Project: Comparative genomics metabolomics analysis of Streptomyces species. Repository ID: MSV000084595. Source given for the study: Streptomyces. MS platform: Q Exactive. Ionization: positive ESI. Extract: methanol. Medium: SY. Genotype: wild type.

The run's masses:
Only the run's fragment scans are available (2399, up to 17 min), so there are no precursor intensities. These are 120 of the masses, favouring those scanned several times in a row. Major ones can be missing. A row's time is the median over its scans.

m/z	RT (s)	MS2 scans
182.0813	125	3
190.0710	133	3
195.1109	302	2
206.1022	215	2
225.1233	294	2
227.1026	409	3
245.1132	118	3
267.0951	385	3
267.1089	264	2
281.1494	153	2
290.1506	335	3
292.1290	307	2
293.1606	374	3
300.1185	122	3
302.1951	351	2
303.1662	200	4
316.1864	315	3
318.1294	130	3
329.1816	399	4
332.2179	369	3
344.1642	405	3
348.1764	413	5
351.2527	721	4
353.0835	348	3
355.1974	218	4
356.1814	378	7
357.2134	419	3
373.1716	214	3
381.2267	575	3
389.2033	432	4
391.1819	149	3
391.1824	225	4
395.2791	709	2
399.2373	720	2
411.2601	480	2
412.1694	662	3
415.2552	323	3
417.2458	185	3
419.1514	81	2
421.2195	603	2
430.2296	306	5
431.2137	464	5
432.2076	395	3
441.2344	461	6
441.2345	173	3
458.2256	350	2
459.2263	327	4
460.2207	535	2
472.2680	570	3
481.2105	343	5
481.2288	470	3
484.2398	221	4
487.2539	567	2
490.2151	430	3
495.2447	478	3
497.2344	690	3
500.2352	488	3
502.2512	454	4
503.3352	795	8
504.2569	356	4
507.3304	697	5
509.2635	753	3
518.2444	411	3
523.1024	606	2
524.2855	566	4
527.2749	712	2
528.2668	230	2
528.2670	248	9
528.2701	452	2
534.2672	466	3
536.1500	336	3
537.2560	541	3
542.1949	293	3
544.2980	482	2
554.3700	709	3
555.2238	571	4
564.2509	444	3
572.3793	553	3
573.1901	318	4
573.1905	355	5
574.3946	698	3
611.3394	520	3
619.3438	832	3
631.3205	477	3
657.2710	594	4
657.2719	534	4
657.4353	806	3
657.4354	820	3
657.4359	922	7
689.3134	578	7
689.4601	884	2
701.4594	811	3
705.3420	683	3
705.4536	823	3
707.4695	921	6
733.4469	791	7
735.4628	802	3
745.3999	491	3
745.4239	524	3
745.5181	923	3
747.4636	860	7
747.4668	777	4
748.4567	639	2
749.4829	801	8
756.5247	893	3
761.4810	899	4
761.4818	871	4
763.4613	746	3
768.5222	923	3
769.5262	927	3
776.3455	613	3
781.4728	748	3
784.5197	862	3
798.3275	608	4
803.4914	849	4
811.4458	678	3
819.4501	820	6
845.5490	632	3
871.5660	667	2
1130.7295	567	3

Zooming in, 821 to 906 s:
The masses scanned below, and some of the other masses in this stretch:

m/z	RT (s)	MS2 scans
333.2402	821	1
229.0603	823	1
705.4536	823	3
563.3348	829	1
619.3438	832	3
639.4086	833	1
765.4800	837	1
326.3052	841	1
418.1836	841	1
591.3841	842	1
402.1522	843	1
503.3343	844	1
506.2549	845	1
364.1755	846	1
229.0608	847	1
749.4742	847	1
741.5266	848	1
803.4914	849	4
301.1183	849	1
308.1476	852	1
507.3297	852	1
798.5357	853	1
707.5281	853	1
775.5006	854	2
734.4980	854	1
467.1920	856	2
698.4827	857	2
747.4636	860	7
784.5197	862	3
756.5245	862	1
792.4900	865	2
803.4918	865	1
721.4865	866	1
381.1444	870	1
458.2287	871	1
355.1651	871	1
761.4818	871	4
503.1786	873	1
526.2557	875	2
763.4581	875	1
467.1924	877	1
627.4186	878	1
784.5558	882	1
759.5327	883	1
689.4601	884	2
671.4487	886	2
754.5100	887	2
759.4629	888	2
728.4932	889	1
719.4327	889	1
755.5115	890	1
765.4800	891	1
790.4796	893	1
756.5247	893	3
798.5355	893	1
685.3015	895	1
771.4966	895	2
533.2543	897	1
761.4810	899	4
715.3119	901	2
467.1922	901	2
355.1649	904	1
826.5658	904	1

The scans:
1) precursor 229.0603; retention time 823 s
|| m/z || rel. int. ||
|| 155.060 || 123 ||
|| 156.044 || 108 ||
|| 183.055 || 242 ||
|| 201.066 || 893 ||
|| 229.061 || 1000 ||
Likely formula C12H8N2O3 ([M+H]+, ion C12H9N2O3+). (p = 1.00).
Chance of each structure for C12H8N2O3 [M+H]+: 1-hydroxy-9H-pyrido[3,4-b]indole-3-carboxylic acid, O=C(O)c1cc2c([nH]c3ccccc32)c(O)n1 (15%) | 4-oxo-1,5-dihydropyrido[3,2-b]indole-2-carboxylic acid, O=C(O)c1cc(=O)c2[nH]c3ccccc3c2[nH]1 (3%) | none of these (82%)
Fragment ions: m/z 229.061 C12H9N2O3+ (precursor) | m/z 201.066 C11H9N2O2+ loss of CO | m/z 183.055 C11H7N2O+ loss of CH2O2 | m/z 156.044 C10H6NO+ loss of C2H3NO2 | m/z 155.060 C10H7N2+ loss of C2H2O3

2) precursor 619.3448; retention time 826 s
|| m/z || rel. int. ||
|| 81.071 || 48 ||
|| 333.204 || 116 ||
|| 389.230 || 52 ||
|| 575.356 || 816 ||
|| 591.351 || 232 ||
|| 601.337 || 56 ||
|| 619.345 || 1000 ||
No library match. Ranked ion formulas (unconfirmed): C36H45F2N4O3+ 0.53; C32H52NaO10+ 0.38. Top candidate: [M+H]+ of C36H44F2N4O3. If C36H45F2N4O3+: fragments: 601.337 C36H43F2N4O2+, 591.351 C35H45F2N4O2+, 575.356 C35H45F2N4O+, 389.230 C24H31F2O2+, 333.204 C21H27F2O+, 81.071 C6H9+. Neutral losses: CO to 591.351, CO2 to 575.356.

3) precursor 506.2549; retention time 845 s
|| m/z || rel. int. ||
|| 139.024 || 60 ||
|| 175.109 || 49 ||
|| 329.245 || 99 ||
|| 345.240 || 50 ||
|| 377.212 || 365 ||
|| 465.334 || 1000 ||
The ion is C25H41NNaO6S+. A better scan would help confirm this. Some main peaks are unassigned, so the spectrum may be mixed.

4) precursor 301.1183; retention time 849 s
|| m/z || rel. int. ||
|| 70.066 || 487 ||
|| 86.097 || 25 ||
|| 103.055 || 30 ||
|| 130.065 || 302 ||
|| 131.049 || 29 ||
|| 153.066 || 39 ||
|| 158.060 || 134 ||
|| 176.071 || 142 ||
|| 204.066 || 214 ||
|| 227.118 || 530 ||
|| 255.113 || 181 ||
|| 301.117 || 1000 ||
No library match. Formula: undetermined. Neutral losses: CH2O2 to 255.113, C2H2O3 to 227.118. By mass alone: 153.066 C7H9N2O2+, 130.065 C9H8N+, 103.055 C8H7+.

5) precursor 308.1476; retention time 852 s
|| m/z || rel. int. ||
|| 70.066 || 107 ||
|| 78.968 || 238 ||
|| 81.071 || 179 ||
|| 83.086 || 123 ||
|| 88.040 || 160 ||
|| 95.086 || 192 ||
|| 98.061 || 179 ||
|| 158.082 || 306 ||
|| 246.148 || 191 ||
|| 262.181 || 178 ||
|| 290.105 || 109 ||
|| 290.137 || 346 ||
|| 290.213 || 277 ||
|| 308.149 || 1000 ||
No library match. Formula: undetermined. Neutral losses: H2O to 290.137. By mass alone: 98.061 C5H8NO+.

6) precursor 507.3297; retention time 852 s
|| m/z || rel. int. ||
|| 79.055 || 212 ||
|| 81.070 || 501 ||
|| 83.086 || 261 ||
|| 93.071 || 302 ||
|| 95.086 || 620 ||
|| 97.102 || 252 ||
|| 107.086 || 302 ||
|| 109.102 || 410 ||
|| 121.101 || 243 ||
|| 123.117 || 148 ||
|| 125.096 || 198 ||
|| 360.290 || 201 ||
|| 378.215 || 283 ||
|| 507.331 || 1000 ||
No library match. Formula: undetermined. By mass alone: 125.096 C8H13O+, 123.117 C9H15+, 121.101 C9H13+, 109.102 C8H13+, 107.086 C8H11+, 97.102 C7H13+, 95.086 C7H11+, 93.071 C7H9+, 81.070 C6H9+.

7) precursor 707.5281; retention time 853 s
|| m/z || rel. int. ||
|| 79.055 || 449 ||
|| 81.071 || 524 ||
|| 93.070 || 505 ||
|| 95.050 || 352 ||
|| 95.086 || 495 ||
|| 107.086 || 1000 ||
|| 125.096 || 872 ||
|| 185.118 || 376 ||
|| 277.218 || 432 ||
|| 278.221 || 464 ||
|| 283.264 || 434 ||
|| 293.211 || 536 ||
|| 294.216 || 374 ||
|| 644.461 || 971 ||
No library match. Formula: undetermined. By mass alone: 125.096 C8H13O+, 107.086 C8H11+, 95.086 C7H11+, 93.070 C7H9+.

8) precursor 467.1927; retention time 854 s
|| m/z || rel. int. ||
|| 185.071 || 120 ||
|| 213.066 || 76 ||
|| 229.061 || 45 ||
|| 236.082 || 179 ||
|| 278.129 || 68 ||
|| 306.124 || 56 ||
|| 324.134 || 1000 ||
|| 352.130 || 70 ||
Likely formula C24H26N4O6 ([M+H]+, ion C24H27N4O6+). (p = 0.98). Class: Carboxylic acids and derivatives.
Chance of each structure for C24H26N4O6 [M+H]+: CC(C)CC(NC(=O)c1nc(C(=O)O)cc2c1[nH]c1ccccc12)C(=O)N1CCCC1C(=O)O (in silico) (12%) | none of these (88%)
Fragment ions: m/z 352.130 C19H18N3O4+ | m/z 324.134 C18H18N3O3+ | m/z 306.124 C18H16N3O2+ | m/z 278.129 C17H16N3O+ | m/z 236.082 C14H10N3O+ | m/z 229.061 C12H9N2O3+ | m/z 213.066 C12H9N2O2+ | m/z 185.071 C11H9N2O+

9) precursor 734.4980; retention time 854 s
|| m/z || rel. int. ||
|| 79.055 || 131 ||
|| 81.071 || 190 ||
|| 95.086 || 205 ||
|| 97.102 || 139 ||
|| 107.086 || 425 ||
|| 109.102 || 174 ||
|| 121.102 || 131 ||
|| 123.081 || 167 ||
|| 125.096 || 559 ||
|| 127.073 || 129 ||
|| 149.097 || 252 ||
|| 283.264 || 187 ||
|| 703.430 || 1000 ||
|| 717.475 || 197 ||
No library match. Formula: undetermined. By mass alone: 149.097 C10H13O+, 125.096 C8H13O+, 123.081 C8H11O+, 109.102 C8H13+, 107.086 C8H11+, 79.055 C6H7+.

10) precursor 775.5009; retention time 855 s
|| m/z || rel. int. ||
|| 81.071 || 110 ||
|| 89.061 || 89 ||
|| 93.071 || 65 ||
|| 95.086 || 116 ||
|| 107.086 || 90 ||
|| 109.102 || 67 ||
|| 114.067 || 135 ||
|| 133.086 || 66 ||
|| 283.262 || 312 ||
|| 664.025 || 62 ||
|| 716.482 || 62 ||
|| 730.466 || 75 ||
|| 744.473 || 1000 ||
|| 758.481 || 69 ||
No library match. Formula: undetermined. By mass alone: 133.086 C6H13O3+, 114.067 C4H8N3O+, 107.086 C8H11+, 95.086 C7H11+.

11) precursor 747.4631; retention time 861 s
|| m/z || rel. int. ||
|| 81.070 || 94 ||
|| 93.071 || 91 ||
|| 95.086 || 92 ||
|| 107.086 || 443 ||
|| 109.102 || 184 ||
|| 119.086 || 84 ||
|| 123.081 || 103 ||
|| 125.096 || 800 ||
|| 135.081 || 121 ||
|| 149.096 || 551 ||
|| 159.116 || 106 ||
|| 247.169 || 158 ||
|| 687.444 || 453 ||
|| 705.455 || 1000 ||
[M+Na]+ of C40H68O11; a weak lead is Nigericin, COC1CC(CC2CCC(C)C(C(C)C(=O)O)O2)OC2(OC(C)(C3CCC(C)(C4OC(C5OC(O)(CO)C(C)CC5C)CC4C)O3)CC2C)C1C or something close to it. Another ion of the same compound would help confirm this. (p = 0.53).
Fragment ions: m/z 705.455 C38H66NaO10+ loss of C2H2O | m/z 687.444 C38H64NaO9+ loss of C2H4O2 | m/z 247.169 C16H23O2+ | m/z 159.116 C12H15+ | m/z 149.096 C10H13O+ | m/z 135.081 C9H11O+ | m/z 125.096 C8H13O+ | m/z 123.081 C8H11O+ | m/z 119.086 C9H11+ | m/z 109.102 C8H13+ | m/z 107.086 C8H11+ | m/z 95.086 C7H11+ | m/z 93.071 C7H9+ | m/z 81.070 C6H9+

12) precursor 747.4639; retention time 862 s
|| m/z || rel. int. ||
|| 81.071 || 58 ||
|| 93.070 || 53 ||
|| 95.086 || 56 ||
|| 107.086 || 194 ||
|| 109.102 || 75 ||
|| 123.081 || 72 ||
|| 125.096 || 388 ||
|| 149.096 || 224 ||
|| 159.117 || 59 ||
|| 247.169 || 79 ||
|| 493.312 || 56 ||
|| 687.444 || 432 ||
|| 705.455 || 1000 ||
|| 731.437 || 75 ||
Likely Nigericin, COC1CC(CC2CCC(C)C(C(C)C(=O)O)O2)OC2(OC(C)(C3CCC(C)(C4OC(C5OC(O)(CO)C(C)CC5C)CC4C)O3)CC2C)C1C or a close isomer (C40H68O11, [M+Na]+). Another ion of the same compound would help confirm this. (p = 0.72).
Fragment ions: m/z 731.437 C39H64NaO11+ loss of CH4 | m/z 705.455 C38H66NaO10+ loss of C2H2O | m/z 687.444 C38H64NaO9+ loss of C2H4O2 | m/z 247.169 C16H23O2+ | m/z 159.117 C12H15+ | m/z 149.096 C10H13O+ | m/z 125.096 C8H13O+ | m/z 123.081 C8H11O+ | m/z 109.102 C8H13+ | m/z 107.086 C8H11+ | m/z 95.086 C7H11+ | m/z 93.070 C7H9+ | m/z 81.071 C6H9+

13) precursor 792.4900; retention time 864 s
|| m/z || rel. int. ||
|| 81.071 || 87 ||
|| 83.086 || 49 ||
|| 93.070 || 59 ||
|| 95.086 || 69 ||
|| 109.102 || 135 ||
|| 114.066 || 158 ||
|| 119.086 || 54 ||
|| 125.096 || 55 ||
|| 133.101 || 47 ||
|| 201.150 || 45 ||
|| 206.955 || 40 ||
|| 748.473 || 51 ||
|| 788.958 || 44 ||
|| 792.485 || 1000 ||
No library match. Formula: undetermined. By mass alone: 125.096 C8H13O+, 119.086 C9H11+, 114.066 C4H8N3O+, 109.102 C8H13+, 95.086 C7H11+, 93.070 C7H9+.

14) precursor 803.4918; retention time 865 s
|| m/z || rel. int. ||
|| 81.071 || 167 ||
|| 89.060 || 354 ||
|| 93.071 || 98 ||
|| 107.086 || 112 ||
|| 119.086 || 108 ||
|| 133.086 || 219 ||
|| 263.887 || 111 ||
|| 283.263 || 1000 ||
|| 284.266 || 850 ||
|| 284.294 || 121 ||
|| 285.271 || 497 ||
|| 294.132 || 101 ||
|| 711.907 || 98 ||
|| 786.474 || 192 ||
Likely formula C43H72O12 ([M+Na]+, ion C43H72NaO12+). Another ion of the same compound would help confirm this. (p = 0.85).
Fragment ions: m/z 283.263 C18H35O2+ | m/z 119.086 C9H11+ | m/z 107.086 C8H11+ | m/z 93.071 C7H9+ | m/z 81.071 C6H9+

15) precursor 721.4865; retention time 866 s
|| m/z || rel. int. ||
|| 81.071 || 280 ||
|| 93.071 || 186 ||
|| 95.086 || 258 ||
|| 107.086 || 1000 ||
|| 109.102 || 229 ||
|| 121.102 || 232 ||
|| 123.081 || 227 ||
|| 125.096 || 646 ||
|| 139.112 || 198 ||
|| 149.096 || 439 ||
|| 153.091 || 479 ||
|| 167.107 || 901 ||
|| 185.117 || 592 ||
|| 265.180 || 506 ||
Likely formula C41H68O10 ([M+H]+, ion C41H69O10+). (p = 0.76).
Chance of each structure for C41H68O10 [M+H]+: COC(=O)C(C)C1OC(CC2CC(OC)C(C)C3(O2)OC(C)(C2CCC(C)(C4OC(C5OC(C=O)C(C)CC5C)CC4C)O2)CC3C)CCC1C (in silico) (10%) | none of these (90%)
Fragment ions: m/z 265.180 C16H25O3+ | m/z 185.117 C10H17O3+ | m/z 167.107 C10H15O2+ | m/z 153.091 C9H13O2+ | m/z 149.096 C10H13O+ | m/z 139.112 C9H15O+ | m/z 125.096 C8H13O+ | m/z 123.081 C8H11O+ | m/z 121.102 C9H13+ | m/z 109.102 C8H13+ | m/z 107.086 C8H11+ | m/z 95.086 C7H11+ | m/z 93.071 C7H9+ | m/z 81.071 C6H9+

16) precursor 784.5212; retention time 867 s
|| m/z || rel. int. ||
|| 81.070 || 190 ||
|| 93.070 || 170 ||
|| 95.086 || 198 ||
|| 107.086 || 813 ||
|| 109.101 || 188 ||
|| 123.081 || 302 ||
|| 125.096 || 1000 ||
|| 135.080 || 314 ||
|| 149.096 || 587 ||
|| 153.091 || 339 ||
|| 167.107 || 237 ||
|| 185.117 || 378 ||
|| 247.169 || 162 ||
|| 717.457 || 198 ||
[M+NH4]+ of C42H70O12; a weak lead is COC1CC(CC2CCC(C)C(C(C)C(=O)O)O2)OC2(OC(C)(C3CCC(C)(C4OC(C5OC(O)(COC(C)=O)C(C)CC5C)CC4C)O3)CC2C)C1C or something close to it. (p = 0.52).
Chance of each structure for C42H70O12 [M+NH4]+: COC1CC(CC2CCC(C)C(C(C)C(=O)O)O2)OC2(OC(C)(C3CCC(C)(C4OC(C5OC(O)(COC(C)=O)C(C)CC5C)CC4C)O3)CC2C)C1C (39%) | none of these (61%)
Fragment ions: m/z 717.457 C41H65O10+ | m/z 247.169 C16H23O2+ | m/z 185.117 C10H17O3+ | m/z 167.107 C10H15O2+ | m/z 153.091 C9H13O2+ | m/z 149.096 C10H13O+ | m/z 135.080 C9H11O+ | m/z 125.096 C8H13O+ | m/z 123.081 C8H11O+ | m/z 109.101 C8H13+ | m/z 107.086 C8H11+ | m/z 95.086 C7H11+ | m/z 93.070 C7H9+ | m/z 81.070 C6H9+

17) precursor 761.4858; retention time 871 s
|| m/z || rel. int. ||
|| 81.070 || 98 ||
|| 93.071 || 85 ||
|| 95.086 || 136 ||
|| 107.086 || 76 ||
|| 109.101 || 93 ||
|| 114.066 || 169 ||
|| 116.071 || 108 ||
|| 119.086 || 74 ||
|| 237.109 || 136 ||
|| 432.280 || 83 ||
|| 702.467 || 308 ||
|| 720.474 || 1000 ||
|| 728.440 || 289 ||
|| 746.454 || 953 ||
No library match. Formula: undetermined. By mass alone: 119.086 C9H11+, 116.071 C5H10NO2+, 114.066 C4H8N3O+, 109.101 C8H13+, 107.086 C8H11+, 95.086 C7H11+, 81.070 C6H9+.

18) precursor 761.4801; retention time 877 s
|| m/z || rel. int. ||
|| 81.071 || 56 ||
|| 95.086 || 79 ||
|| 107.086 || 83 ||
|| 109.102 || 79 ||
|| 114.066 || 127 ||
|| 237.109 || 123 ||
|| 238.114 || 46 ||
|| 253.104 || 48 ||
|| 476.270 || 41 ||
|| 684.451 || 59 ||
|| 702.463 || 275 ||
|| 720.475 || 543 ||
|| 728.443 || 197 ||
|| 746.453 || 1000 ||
Ion formula probably C41H70NaO11+.

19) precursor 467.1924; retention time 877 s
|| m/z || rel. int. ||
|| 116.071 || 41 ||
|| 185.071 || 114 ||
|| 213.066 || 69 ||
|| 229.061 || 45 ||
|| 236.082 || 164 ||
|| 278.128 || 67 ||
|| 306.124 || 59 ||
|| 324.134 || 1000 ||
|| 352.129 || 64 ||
Likely formula C24H26N4O6 ([M+H]+, ion C24H27N4O6+). (p = 0.99). Class: Carboxylic acids and derivatives.
Chance of each structure for C24H26N4O6 [M+H]+: CC(C)CC(NC(=O)c1nc(C(=O)O)cc2c1[nH]c1ccccc12)C(=O)N1CCCC1C(=O)O (in silico) (12%) | none of these (88%)
Fragment ions: m/z 352.129 C19H18N3O4+ | m/z 324.134 C18H18N3O3+ | m/z 306.124 C18H16N3O2+ | m/z 278.128 C17H16N3O+ | m/z 236.082 C14H10N3O+ | m/z 229.061 C12H9N2O3+ | m/z 213.066 C12H9N2O2+ | m/z 185.071 C11H9N2O+ | m/z 116.071 C5H10NO2+

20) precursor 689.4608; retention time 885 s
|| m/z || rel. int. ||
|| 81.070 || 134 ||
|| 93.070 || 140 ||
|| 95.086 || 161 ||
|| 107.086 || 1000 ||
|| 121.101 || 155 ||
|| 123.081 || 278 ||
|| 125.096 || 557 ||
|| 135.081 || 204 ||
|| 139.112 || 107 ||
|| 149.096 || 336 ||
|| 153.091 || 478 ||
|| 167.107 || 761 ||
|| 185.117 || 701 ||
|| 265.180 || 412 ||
Likely formula C40H64O9 ([M+H]+, ion C40H65O9+). (p = 0.73).
Fragment ions: m/z 265.180 C16H25O3+ | m/z 185.117 C10H17O3+ | m/z 167.107 C10H15O2+ | m/z 153.091 C9H13O2+ | m/z 149.096 C10H13O+ | m/z 139.112 C9H15O+ | m/z 135.081 C9H11O+ | m/z 125.096 C8H13O+ | m/z 123.081 C8H11O+ | m/z 121.101 C9H13+ | m/z 107.086 C8H11+ | m/z 95.086 C7H11+ | m/z 93.070 C7H9+ | m/z 81.070 C6H9+

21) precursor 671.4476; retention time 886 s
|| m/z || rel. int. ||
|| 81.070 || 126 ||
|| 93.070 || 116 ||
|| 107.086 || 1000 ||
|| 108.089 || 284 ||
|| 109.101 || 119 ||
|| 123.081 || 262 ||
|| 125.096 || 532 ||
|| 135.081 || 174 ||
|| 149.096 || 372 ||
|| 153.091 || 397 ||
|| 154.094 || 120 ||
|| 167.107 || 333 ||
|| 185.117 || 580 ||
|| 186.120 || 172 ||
Appears at about the same time as scan 20, and the two masses fit one molecule, C40H64O9, as [M+H]+ there and [M+H-H2O]+ here. Without that clue: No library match. Ranked ion formulas (unconfirmed): C35H63N2O10+ 0.30. By mass alone: 149.096 C10H13O+, 135.081 C9H11O+, 125.096 C8H13O+, 123.081 C8H11O+, 109.101 C8H13+, 107.086 C8H11+, 93.070 C7H9+, 81.070 C6H9+.

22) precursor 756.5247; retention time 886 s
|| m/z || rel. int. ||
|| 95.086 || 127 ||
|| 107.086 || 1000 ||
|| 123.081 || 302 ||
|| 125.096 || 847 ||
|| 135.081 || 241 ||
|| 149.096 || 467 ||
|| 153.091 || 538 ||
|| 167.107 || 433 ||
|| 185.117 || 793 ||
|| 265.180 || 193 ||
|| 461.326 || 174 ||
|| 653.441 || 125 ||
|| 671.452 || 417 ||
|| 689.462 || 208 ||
Likely formula C41H70O11 ([M+NH4]+, ion C41H74NO11+). (p = 1.00).
Chance of each structure for C41H70O11 [M+NH4]+: COC1CC(CC2CCC(C)C(C(C)C(=O)O)O2)OC2(OC(C)(C3CCC(C)(C4OC(C5OC(CO)(OC)C(C)CC5C)CC4C)O3)CC2C)C1C (8%) | COCC1(O)OC(C2CC(C)C(C3(C)CCC(C4(C)CC(C)C5(OC(CC6CCC(C)C(C(C)C(=O)O)O6)CC(OC)C5C)O4)O3)O2)C(C)CC1C (4%) | COC(=O)C(C)C1OC(CC2CC(OC)C(C)C3(O2)OC(C)(C2CCC(C)(C4OC(C5OC(O)(CO)C(C)CC5C)CC4C)O2)CC3C)CCC1C (in silico) (4%) | COC1CC(CC(O)CCC(C)C=C(C)C(=O)O)OC2(OC(C)(C3CCC(C)(C4OC(C5OC(OC)(OC)C(C)CC5C)CC4C)O3)CC2C)C1C (4%) | none of these (80%)
Fragment ions: m/z 689.462 C40H65O9+ | m/z 671.452 C40H63O8+ | m/z 653.441 C40H61O7+ | m/z 461.326 C28H45O5+ | m/z 265.180 C16H25O3+ | m/z 185.117 C10H17O3+ | m/z 167.107 C10H15O2+ | m/z 153.091 C9H13O2+ | m/z 149.096 C10H13O+ | m/z 135.081 C9H11O+ | m/z 125.096 C8H13O+ | m/z 123.081 C8H11O+ | m/z 107.086 C8H11+ | m/z 95.086 C7H11+

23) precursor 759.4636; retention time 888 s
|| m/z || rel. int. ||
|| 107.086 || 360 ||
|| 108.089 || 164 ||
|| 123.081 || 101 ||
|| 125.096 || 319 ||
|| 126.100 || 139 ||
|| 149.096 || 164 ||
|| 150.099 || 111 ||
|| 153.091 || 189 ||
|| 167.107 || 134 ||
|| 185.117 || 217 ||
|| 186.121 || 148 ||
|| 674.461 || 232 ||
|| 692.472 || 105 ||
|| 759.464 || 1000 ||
Likely formula C41H68O11 ([M+Na]+, ion C41H68NaO11+). Another ion of the same compound would help confirm this. (p = 0.84).
Fragment ions: m/z 759.464 C41H68NaO11+ (precursor) | m/z 674.461 C36H66O11+• | m/z 185.117 C10H17O3+ | m/z 167.107 C10H15O2+ | m/z 153.091 C9H13O2+ | m/z 149.096 C10H13O+ | m/z 125.096 C8H13O+ | m/z 123.081 C8H11O+ | m/z 107.086 C8H11+

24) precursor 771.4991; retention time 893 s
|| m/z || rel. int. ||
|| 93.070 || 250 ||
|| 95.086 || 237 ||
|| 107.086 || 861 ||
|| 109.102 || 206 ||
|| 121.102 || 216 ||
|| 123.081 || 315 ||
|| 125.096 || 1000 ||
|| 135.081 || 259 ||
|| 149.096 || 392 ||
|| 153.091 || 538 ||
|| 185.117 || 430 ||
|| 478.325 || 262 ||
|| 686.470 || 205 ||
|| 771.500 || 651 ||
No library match. Formula: undetermined. By mass alone: 149.096 C10H13O+, 135.081 C9H11O+, 125.096 C8H13O+, 123.081 C8H11O+, 121.102 C9H13+, 109.102 C8H13+, 107.086 C8H11+, 95.086 C7H11+, 93.070 C7H9+.

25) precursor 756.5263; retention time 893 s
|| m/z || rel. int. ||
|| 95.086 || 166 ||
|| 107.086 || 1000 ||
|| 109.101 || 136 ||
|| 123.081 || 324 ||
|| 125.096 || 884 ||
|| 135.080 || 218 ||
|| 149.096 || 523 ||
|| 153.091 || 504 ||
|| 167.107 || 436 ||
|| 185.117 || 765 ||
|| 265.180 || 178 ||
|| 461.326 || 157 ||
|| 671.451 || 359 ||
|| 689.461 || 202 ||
Likely formula C41H70O11 ([M+NH4]+, ion C41H74NO11+). (p = 1.00).
Chance of each structure for C41H70O11 [M+NH4]+: COC1CC(CC2CCC(C)C(C(C)C(=O)O)O2)OC2(OC(C)(C3CCC(C)(C4OC(C5OC(CO)(OC)C(C)CC5C)CC4C)O3)CC2C)C1C (8%) | COCC1(O)OC(C2CC(C)C(C3(C)CCC(C4(C)CC(C)C5(OC(CC6CCC(C)C(C(C)C(=O)O)O6)CC(OC)C5C)O4)O3)O2)C(C)CC1C (4%) | COC(=O)C(C)C1OC(CC2CC(OC)C(C)C3(O2)OC(C)(C2CCC(C)(C4OC(C5OC(O)(CO)C(C)CC5C)CC4C)O2)CC3C)CCC1C (in silico) (4%) | COC1CC(CC(O)CCC(C)C=C(C)C(=O)O)OC2(OC(C)(C3CCC(C)(C4OC(C5OC(OC)(OC)C(C)CC5C)CC4C)O3)CC2C)C1C (4%) | none of these (80%)
Fragment ions: m/z 671.451 C40H63O8+ | m/z 461.326 C28H45O5+ | m/z 265.180 C16H25O3+ | m/z 185.117 C10H17O3+ | m/z 167.107 C10H15O2+ | m/z 153.091 C9H13O2+ | m/z 149.096 C10H13O+ | m/z 135.080 C9H11O+ | m/z 125.096 C8H13O+ | m/z 123.081 C8H11O+ | m/z 109.101 C8H13+ | m/z 107.086 C8H11+ | m/z 95.086 C7H11+

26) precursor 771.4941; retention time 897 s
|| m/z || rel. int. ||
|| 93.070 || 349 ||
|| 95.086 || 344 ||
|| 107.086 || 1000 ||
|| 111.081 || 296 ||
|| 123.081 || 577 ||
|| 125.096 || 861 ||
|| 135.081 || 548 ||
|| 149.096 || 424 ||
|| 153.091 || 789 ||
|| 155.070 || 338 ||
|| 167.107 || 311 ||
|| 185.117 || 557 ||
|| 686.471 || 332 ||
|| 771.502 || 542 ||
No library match. Formula: undetermined. By mass alone: 155.070 C8H11O3+, 149.096 C10H13O+, 135.081 C9H11O+, 125.096 C8H13O+, 123.081 C8H11O+, 111.081 C7H11O+, 107.086 C8H11+, 95.086 C7H11+, 93.070 C7H9+.

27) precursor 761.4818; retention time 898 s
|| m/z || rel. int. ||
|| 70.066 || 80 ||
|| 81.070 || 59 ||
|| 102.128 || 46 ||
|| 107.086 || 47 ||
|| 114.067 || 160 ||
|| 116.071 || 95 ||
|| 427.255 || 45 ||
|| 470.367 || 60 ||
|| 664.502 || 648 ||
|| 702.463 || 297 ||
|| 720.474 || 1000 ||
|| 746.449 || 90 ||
Ion formula probably C41H70NaO11+. A better scan would help confirm this.

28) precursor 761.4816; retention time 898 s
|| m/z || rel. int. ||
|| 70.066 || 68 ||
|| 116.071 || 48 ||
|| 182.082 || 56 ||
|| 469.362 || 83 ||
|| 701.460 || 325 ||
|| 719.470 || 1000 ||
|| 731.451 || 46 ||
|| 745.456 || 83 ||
Likely formula C41H70O11 ([M+Na]+, ion C41H70NaO11+). A better scan would help confirm this. (p = 0.85).
Chance of each structure for C41H70O11 [M+Na]+: COC1CC(CC2CCC(C)C(C(C)C(=O)O)O2)OC2(OC(C)(C3CCC(C)(C4OC(C5OC(CO)(OC)C(C)CC5C)CC4C)O3)CC2C)C1C (7%) | COC1CC(CC2CCC(C)C(C(C)C(=O)O)O2)OC2(OC(C)(C3CCC(C)(C4OC(C5OC(OC)(OC)C(C)CC5C)CC4C)O3)CC2C)C1C (in silico) (3%) | none of these (90%)
Fragment ions: m/z 719.470 C39H68NaO10+ loss of C2H2O | m/z 701.460 C39H66NaO9+ loss of C2H4O2

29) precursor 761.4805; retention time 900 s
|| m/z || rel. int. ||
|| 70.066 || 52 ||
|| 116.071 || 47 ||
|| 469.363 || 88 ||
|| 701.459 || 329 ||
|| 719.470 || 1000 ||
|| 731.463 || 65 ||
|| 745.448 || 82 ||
Likely formula C41H70O11 ([M+Na]+, ion C41H70NaO11+). A better scan would help confirm this. (p = 0.89).
Chance of each structure for C41H70O11 [M+Na]+: COC1CC(CC2CCC(C)C(C(C)C(=O)O)O2)OC2(OC(C)(C3CCC(C)(C4OC(C5OC(CO)(OC)C(C)CC5C)CC4C)O3)CC2C)C1C (7%) | COC1CC(CC2CCC(C)C(C(C)C(=O)O)O2)OC2(OC(C)(C3CCC(C)(C4OC(C5OC(OC)(OC)C(C)CC5C)CC4C)O3)CC2C)C1C (in silico) (3%) | none of these (90%)
Fragment ions: m/z 719.470 C39H68NaO10+ loss of C2H2O | m/z 701.459 C39H66NaO9+ loss of C2H4O2

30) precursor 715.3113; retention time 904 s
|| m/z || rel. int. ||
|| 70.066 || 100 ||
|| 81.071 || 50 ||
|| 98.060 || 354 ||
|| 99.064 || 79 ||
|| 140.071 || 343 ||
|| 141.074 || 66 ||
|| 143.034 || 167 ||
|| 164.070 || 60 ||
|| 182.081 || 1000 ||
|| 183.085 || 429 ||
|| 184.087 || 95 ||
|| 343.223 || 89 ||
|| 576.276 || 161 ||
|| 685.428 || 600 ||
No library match. Formula: undetermined. By mass alone: 143.034 C6H7O4+, 140.071 C7H10NO2+, 98.060 C5H8NO+.

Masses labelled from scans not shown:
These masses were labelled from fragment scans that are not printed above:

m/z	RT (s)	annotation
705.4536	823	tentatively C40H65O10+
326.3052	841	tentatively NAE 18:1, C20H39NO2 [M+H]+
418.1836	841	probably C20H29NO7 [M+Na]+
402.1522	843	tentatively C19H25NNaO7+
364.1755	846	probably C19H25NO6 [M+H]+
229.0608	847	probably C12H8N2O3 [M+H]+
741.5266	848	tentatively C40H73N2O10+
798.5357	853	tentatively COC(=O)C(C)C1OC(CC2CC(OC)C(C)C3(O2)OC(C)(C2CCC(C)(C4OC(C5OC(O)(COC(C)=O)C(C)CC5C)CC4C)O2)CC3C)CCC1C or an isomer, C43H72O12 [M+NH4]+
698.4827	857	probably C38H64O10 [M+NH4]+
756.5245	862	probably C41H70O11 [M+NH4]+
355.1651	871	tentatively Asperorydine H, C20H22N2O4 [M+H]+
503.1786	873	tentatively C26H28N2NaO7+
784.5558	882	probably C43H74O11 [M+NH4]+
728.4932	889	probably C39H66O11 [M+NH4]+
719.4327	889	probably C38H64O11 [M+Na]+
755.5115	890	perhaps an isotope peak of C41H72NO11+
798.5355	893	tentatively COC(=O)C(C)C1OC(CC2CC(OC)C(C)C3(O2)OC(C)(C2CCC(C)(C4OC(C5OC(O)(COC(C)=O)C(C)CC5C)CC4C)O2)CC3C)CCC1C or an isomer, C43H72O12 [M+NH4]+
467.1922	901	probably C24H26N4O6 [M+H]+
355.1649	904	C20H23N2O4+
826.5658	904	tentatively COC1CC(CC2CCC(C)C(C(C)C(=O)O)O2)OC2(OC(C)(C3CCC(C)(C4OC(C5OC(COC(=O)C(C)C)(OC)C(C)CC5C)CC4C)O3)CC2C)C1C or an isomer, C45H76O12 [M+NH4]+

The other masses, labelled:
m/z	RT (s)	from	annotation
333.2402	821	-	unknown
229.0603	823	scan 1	probably C12H8N2O3 [M+H]+
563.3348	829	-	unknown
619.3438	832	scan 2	unknown
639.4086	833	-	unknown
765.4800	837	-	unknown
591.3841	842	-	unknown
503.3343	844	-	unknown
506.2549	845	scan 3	probably C25H41NNaO6S+ (the spectrum may be mixed)
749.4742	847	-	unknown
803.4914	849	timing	probably [M+Na]+ of the molecule that gives 798.5357 (C43H72O12)
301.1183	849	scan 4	unknown
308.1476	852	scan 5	unknown
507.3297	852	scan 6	unknown
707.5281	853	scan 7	unknown
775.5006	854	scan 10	unknown
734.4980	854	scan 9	unknown
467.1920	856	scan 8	probably C24H26N4O6 [M+H]+
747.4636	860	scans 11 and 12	likely Nigericin or an isomer, C40H68O11 [M+Na]+
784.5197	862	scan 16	tentatively COC1CC(CC2CCC(C)C(C(C)C(=O)O)O2)OC2(OC(C)(C3CCC(C)(C4OC(C5OC(O)(COC(C)=O)C(C)CC5C)CC4C)O3)CC2C)C1C or an isomer, C42H70O12 [M+NH4]+
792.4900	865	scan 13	unknown
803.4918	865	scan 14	probably C43H72O12 [M+Na]+
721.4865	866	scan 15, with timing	probably [M+H-H2O]+ of the molecule that gives 756.5245 (C41H70O11)
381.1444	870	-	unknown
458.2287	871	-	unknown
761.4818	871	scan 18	tentatively C41H70NaO11+
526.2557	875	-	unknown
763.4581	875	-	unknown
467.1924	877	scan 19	probably C24H26N4O6 [M+H]+
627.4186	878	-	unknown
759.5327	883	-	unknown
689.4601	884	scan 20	probably C40H64O9 [M+H]+
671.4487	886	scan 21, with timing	probably [M+H-H2O]+ of the molecule that gives 689.4601 (C40H64O9)
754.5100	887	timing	probably [M+NH4]+ of the molecule that gives 759.4629 (C41H68O11)
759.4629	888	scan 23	probably C41H68O11 [M+Na]+
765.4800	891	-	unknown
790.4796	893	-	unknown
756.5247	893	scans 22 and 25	probably C41H70O11 [M+NH4]+
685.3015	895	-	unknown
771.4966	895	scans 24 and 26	unknown
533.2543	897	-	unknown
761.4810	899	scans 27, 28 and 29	probably C41H70O11 [M+Na]+
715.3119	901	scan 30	unknown

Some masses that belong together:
- At 853 s, 2 masses probably come from one molecule, tentatively COC(=O)C(C)C1OC(CC2CC(OC)C(C)C3(O2)OC(C)(C2CCC(C)(C4OC(C5OC(O)(COC(C)=O)C(C)CC5C)CC4C)O2)CC3C)CCC1C or an isomer (C43H72O12): 798.5357 [M+NH4]+ and 803.4914 [M+Na]+.
- At 862 s, 2 masses probably come from one molecule, C41H70O11: 756.5245 [M+NH4]+ and 721.4865 [M+H-H2O]+.
- At 884 s, 2 masses probably come from one molecule, C40H64O9: 689.4601 [M+H]+ and 671.4487 [M+H-H2O]+.
- At 888 s, 2 masses probably come from one molecule, C41H68O11: 759.4629 [M+Na]+ and 754.5100 [M+NH4]+.